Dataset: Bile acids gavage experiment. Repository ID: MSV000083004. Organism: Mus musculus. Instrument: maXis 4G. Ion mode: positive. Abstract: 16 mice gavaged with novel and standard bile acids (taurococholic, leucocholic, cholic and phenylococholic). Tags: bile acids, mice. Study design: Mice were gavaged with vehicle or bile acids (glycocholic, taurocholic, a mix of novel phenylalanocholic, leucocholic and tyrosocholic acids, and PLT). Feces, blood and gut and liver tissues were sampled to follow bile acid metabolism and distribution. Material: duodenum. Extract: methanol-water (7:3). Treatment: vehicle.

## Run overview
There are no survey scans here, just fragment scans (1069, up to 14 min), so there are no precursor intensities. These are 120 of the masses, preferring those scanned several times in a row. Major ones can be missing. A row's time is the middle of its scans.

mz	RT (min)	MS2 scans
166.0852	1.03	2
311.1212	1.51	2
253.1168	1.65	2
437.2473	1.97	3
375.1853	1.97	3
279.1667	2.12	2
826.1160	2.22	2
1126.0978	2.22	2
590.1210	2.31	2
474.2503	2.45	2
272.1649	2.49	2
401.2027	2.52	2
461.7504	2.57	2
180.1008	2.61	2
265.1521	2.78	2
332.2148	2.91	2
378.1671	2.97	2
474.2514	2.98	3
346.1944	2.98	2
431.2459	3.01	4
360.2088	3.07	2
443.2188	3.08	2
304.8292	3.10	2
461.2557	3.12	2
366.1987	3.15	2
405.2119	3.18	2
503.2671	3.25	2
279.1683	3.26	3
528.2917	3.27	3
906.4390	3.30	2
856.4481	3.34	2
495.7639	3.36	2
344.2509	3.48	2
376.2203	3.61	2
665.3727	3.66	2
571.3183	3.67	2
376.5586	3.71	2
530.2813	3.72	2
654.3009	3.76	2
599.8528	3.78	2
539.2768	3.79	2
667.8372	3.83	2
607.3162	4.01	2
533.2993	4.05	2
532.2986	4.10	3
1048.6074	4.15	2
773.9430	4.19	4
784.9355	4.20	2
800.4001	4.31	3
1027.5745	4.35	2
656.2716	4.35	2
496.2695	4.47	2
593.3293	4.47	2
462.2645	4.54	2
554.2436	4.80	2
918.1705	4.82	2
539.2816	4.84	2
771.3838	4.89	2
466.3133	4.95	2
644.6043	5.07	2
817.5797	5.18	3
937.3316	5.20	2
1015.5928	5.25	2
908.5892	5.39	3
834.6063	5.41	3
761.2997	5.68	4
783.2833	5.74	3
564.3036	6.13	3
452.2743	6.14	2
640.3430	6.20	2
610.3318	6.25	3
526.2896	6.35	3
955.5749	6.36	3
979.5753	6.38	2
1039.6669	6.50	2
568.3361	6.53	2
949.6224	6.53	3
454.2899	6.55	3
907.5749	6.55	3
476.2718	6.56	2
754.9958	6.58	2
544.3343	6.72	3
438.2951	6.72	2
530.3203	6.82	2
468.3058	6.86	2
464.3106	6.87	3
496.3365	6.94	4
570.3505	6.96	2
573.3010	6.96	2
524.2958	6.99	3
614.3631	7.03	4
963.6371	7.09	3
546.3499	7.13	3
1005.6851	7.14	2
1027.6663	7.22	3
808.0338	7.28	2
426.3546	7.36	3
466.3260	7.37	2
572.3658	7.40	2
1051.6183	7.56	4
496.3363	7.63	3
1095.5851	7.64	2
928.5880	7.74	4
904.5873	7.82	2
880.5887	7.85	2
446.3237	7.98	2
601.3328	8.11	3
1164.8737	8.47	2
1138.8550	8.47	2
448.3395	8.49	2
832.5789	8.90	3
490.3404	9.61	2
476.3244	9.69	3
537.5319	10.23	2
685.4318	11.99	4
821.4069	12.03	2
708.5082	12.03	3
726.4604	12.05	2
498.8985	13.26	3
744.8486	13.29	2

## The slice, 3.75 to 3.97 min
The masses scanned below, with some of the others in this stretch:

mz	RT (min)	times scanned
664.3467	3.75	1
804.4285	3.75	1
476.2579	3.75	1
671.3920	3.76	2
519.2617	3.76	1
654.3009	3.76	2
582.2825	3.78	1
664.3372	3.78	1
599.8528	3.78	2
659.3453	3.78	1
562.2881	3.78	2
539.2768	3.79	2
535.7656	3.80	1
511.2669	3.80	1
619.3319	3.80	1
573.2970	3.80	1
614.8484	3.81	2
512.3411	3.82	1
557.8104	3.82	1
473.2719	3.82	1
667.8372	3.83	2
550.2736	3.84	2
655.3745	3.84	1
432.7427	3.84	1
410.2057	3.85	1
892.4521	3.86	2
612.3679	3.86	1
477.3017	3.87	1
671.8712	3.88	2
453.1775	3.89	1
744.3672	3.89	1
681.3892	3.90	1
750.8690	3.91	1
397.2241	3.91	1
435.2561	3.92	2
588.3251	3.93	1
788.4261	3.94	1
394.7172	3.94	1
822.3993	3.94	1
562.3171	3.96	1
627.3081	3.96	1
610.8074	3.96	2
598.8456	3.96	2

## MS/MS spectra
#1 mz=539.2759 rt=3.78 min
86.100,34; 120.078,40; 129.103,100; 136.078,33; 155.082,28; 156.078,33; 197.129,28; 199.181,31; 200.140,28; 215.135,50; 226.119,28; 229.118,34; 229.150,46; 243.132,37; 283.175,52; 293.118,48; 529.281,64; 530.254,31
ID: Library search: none. Formula: undetermined.

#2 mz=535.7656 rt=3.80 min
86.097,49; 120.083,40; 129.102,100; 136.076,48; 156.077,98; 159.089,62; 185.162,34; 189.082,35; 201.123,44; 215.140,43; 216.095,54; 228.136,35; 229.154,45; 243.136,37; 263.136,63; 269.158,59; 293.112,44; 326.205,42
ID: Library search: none. Formula: undetermined. Low-mass fragments fit 136.076 C8H10NO+, 86.097 C5H12N+. Often a marker: 136.076 (tyrosine immonium), 86.097 (leucine or isoleucine immonium); isomers are possible.

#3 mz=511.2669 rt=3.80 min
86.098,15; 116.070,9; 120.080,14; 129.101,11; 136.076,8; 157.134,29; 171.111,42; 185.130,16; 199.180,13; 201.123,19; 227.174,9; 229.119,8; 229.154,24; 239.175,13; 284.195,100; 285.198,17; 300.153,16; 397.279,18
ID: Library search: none. Formula: undetermined. Low-mass fragments fit 157.134 C8H17N2O+, 136.076 C8H10NO+, 120.080 C8H10N+, 116.070 C5H10NO2+.

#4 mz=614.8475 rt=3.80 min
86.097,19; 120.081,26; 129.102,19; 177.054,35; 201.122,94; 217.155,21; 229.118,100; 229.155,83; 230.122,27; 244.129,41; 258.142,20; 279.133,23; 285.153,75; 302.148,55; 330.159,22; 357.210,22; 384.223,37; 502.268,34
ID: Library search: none. Formula: undetermined. Low-mass fragments fit 120.081 C8H10N+, 86.097 C5H12N+. Often a marker: 120.081 (phenylalanine immonium), 86.097 (leucine or isoleucine immonium); isomers are possible.

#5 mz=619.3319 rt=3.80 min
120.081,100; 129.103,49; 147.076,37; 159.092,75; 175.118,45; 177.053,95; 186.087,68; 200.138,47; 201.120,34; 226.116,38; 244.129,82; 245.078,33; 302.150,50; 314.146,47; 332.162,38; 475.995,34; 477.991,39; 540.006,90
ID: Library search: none. Formula: undetermined. Low-mass fragments fit 159.092 C10H11N2+, 120.081 C8H10N+. Often a marker: 159.092 (tryptophan immonium), 120.081 (phenylalanine immonium); isomers are possible.

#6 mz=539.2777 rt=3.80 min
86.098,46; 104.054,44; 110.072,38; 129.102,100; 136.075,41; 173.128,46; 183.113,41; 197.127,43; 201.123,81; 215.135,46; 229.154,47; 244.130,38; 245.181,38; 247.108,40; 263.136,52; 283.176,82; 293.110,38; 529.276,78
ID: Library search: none. Formula: undetermined.

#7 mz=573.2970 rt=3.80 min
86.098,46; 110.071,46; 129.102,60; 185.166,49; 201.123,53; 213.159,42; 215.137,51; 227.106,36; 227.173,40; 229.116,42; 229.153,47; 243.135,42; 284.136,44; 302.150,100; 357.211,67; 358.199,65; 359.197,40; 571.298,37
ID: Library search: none. Formula: undetermined. Low-mass fragments fit 110.071 C5H8N3+. Often a marker: 110.071 (histidine immonium); isomers are possible.

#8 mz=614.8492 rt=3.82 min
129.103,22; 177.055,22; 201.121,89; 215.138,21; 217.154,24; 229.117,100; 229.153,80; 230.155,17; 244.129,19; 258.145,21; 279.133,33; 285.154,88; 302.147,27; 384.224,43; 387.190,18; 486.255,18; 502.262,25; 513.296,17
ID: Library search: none. Formula: undetermined.

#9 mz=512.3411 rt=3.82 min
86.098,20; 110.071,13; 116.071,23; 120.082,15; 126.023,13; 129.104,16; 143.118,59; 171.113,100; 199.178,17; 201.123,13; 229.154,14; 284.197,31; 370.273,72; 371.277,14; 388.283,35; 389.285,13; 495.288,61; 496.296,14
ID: Likely formula C25H45N5O6 ([M+H]+, ion C25H46N5O6+). A better scan would help confirm this.
Peak formulas, by exact mass: 284.197 C14H26N3O3+; 229.154 C11H21N2O3+; 201.123 C9H17N2O3+; 171.113 C8H15N2O2+; 143.118 C7H15N2O+; 116.071 C5H10NO2+; 110.071 C5H8N3+

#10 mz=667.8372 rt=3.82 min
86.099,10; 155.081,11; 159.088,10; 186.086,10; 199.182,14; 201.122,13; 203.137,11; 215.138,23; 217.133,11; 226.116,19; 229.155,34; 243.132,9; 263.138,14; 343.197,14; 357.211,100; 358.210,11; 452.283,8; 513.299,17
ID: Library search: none. Formula: undetermined.

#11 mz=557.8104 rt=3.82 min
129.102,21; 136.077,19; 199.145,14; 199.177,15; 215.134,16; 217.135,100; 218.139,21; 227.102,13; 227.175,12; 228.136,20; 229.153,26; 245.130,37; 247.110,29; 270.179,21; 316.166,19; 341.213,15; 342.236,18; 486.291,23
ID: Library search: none. Formula: undetermined.

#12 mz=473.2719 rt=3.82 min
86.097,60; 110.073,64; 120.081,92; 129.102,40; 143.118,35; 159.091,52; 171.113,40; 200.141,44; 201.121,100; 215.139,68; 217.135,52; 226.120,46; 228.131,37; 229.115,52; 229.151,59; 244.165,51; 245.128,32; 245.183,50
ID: Tentative composition C25H37N4O5+. A better scan would help confirm this.
Peak formulas, by exact mass: 245.128 C14H17N2O2+; 244.165 C11H22N3O3+; 226.120 C12H18O4+•; 215.139 C10H19N2O3+; 171.113 C8H15N2O2+; 159.091 C10H11N2+; 143.118 C7H15N2O+; 120.081 C8H10N+; 86.097 C5H12N+

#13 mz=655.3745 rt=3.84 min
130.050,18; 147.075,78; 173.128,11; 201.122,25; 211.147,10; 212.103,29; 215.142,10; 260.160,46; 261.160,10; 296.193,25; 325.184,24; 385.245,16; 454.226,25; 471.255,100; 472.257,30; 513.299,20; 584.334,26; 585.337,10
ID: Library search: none. Formula: undetermined. Low-mass fragments fit 130.050 C5H8NO3+.

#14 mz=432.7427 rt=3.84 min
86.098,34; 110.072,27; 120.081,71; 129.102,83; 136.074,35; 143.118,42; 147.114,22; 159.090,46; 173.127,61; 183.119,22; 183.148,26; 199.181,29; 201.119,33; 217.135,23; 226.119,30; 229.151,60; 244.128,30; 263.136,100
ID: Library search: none. Formula: undetermined. Low-mass fragments fit 143.118 C7H15N2O+, 120.081 C8H10N+. Often a marker: 120.081 (phenylalanine immonium); isomers are possible.

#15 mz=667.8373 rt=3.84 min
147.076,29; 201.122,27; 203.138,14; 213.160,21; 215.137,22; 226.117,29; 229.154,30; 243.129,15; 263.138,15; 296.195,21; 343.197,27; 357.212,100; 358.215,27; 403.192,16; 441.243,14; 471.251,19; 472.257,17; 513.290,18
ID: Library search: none. Formula: undetermined. Low-mass fragments fit 147.076 C5H11N2O3+.

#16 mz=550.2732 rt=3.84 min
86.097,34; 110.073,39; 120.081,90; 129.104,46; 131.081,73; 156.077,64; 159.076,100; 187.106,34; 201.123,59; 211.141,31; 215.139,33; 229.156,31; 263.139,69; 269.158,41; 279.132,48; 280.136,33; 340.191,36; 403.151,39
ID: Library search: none. Formula: undetermined. Low-mass fragments fit 159.076 C6H11N2O3+, 131.081 C5H11N2O2+, 120.081 C8H10N+, 86.097 C5H12N+. Often a marker: 120.081 (phenylalanine immonium), 86.097 (leucine or isoleucine immonium); isomers are possible.

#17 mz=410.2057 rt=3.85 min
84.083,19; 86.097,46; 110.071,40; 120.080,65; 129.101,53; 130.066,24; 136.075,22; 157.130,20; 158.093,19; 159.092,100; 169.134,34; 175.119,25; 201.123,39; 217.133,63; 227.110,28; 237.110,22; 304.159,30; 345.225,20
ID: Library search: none. Formula: undetermined. Low-mass fragments fit 169.134 C9H17N2O+, 159.092 C10H11N2+, 110.071 C5H8N3+, 86.097 C5H12N+. Often a marker: 159.092 (tryptophan immonium), 110.071 (histidine immonium), 86.097 (leucine or isoleucine immonium); isomers are possible.

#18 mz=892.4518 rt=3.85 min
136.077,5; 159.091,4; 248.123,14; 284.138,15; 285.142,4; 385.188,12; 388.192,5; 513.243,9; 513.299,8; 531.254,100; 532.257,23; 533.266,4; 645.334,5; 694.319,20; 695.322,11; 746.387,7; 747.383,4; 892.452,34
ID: Likely CC(C)C(N)C(=O)NC(C(=O)NC(Cc1ccc(O)cc1)C(=O)N1CCCC1C(=O)NC(Cc1c[nH]c2ccccc12)C(=O)NC(C(=O)NC(CCC(N)=O)C(=O)O)C(C)O)C(C)C or a close isomer (C44H61N9O11, [M+H]+). Class: Polypeptides.
Peak formulas, by exact mass: 892.452 C44H62N9O11+ (precursor); 248.123 C9H18N3O5+; 159.091 C10H11N2+

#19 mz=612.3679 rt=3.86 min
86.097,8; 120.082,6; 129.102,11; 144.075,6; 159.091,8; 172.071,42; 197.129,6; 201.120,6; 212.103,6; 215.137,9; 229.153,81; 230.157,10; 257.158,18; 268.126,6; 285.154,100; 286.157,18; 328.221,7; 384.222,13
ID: Likely formula C28H49N7O8 ([M+H]+, ion C28H50N7O8+).
Peak formulas, by exact mass: 285.154 C11H25O8+; 257.158 C9H19N7O2+•; 212.103 C9H14N3O3+; 197.129 C10H17N2O2+; 159.091 C10H11N2+

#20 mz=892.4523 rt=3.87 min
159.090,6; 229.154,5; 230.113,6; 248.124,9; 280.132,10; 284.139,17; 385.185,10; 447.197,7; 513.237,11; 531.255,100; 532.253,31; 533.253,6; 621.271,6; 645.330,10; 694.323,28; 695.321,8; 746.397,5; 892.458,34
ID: Likely CC(C)C(N)C(=O)NC(C(=O)NC(Cc1ccc(O)cc1)C(=O)N1CCCC1C(=O)NC(Cc1c[nH]c2ccccc12)C(=O)NC(C(=O)NC(CCC(N)=O)C(=O)O)C(C)O)C(C)C or a close isomer (C44H61N9O11, [M+H]+). Class: Polypeptides.
Peak formulas, by exact mass: 892.458 C44H62N9O11+ (precursor); 694.323 C38H48NO11+; 621.271 C35H41O10+; 284.139 C16H18N3O2+; 248.124 C9H18N3O5+; 230.113 C9H16N3O4+; 229.154 C11H21N2O3+

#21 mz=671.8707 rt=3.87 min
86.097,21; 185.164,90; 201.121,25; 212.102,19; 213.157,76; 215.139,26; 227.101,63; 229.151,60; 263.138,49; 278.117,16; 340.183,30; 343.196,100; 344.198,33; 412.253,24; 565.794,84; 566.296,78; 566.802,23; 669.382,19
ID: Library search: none. Formula: undetermined. Low-mass fragments fit 86.097 C5H12N+. Often a marker: 86.097 (leucine or isoleucine immonium); isomers are possible.

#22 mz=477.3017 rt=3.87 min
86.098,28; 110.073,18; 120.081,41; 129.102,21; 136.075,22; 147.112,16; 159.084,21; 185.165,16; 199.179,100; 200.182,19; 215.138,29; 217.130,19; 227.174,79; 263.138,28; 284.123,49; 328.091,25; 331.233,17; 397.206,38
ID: Tentative composition C23H42N4NaO5+. This ion alone may not settle the call.
Peak formulas, by exact mass: 284.123 C12H18N3O5+; 227.174 C10H24N2NaO2+; 215.138 C10H19N2O3+; 185.165 C10H21N2O+; 147.112 C6H15N2O2+; 136.075 C8H10NO+; 120.081 C8H10N+

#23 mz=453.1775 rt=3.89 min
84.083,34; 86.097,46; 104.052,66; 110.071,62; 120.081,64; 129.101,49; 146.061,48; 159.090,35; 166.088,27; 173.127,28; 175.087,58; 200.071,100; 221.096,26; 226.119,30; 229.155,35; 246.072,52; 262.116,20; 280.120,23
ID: Likely formula C20H28N4O6S ([M+H]+, ion C20H29N4O6S+). A better scan would help confirm this.
Possible structures for C20H28N4O6S [M+H]+ (probability): CSCCC(NC(C)=O)C(=O)NC(CC(N)=O)C(=O)NC(Cc1ccccc1)C(=O)O (in silico) (19%); none of these (81%)
Peak formulas, by exact mass: 246.072 C8H12N3O6+; 229.155 C11H21N2O3+; 226.119 C10H16N3O3+; 175.087 C10H11N2O+; 146.061 C9H8NO+; 120.081 C8H10N+; 110.071 C5H8N3+; 104.052 C4H10NS+; 86.097 C5H12N+

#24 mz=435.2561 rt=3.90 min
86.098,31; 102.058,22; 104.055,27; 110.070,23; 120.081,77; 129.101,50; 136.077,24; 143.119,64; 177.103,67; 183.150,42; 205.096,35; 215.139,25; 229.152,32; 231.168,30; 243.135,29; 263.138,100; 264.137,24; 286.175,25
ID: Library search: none. Formula: undetermined. Low-mass fragments fit 120.081 C8H10N+. Often a marker: 120.081 (phenylalanine immonium); isomers are possible.

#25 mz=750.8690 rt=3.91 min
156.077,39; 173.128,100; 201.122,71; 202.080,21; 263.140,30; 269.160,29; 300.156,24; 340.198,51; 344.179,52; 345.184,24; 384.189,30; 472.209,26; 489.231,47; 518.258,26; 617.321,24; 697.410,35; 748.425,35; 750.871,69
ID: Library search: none. Formula: undetermined. Low-mass fragments fit 156.077 C6H10N3O2+.

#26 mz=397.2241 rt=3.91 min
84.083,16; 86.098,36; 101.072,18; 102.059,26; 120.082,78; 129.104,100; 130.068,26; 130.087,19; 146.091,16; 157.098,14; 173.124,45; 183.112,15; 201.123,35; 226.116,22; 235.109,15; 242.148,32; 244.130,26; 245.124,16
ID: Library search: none. Formula: undetermined.

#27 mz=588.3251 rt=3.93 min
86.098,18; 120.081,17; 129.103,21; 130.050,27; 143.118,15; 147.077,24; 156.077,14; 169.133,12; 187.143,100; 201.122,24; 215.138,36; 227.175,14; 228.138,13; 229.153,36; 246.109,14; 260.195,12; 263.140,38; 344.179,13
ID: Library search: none. Formula: undetermined. Low-mass fragments fit 156.077 C6H10N3O2+, 143.118 C7H15N2O+, 130.050 C5H8NO3+, 120.081 C8H10N+. Often a marker: 120.081 (phenylalanine immonium); isomers are possible.

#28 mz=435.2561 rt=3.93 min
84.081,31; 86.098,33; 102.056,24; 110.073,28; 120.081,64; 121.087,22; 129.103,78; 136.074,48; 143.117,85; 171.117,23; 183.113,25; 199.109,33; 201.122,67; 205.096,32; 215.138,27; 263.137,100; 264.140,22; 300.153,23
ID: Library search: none. Formula: undetermined. Low-mass fragments fit 171.117 C13H15+, 120.081 C8H10N+, 102.056 C4H8NO2+, 84.081 C5H10N+. Often a marker: 120.081 (phenylalanine immonium), 84.081 (lysine or pipecolate immonium); isomers are possible.

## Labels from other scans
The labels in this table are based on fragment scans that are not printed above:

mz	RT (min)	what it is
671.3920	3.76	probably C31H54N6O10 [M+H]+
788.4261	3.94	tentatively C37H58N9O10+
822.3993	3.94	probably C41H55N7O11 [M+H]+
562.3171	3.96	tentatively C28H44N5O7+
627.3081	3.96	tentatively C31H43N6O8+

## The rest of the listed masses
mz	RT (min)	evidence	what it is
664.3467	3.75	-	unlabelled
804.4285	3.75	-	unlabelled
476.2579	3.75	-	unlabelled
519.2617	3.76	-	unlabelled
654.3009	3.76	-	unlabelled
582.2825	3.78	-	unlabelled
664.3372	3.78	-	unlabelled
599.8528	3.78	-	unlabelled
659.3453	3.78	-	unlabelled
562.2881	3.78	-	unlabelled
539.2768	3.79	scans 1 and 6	unlabelled
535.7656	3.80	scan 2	unlabelled
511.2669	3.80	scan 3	unlabelled
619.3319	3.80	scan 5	unlabelled
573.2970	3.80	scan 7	unlabelled
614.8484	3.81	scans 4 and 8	unlabelled
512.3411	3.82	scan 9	probably C25H45N5O6 [M+H]+
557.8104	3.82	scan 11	unlabelled
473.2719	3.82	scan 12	tentatively C25H37N4O5+
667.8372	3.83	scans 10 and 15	unlabelled
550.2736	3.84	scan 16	unlabelled
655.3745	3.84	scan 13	unlabelled
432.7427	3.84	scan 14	unlabelled
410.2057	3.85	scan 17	unlabelled
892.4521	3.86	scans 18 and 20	likely CC(C)C(N)C(=O)NC(C(=O)NC(Cc1ccc(O)cc1)C(=O)N1CCCC1C(=O)NC(Cc1c[nH]c2ccccc12)C(=O)NC(C(=O)NC(CCC(N)=O)C(=O)O)C(C)O)C(C)C or an isomer, C44H61N9O11 [M+H]+
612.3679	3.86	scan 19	probably C28H49N7O8 [M+H]+
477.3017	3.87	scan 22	tentatively C23H42N4NaO5+
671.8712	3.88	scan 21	unlabelled
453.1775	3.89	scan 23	probably C20H28N4O6S [M+H]+
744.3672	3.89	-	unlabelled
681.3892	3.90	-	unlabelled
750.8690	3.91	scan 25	unlabelled
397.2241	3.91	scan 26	unlabelled
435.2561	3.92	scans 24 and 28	unlabelled
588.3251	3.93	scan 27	unlabelled
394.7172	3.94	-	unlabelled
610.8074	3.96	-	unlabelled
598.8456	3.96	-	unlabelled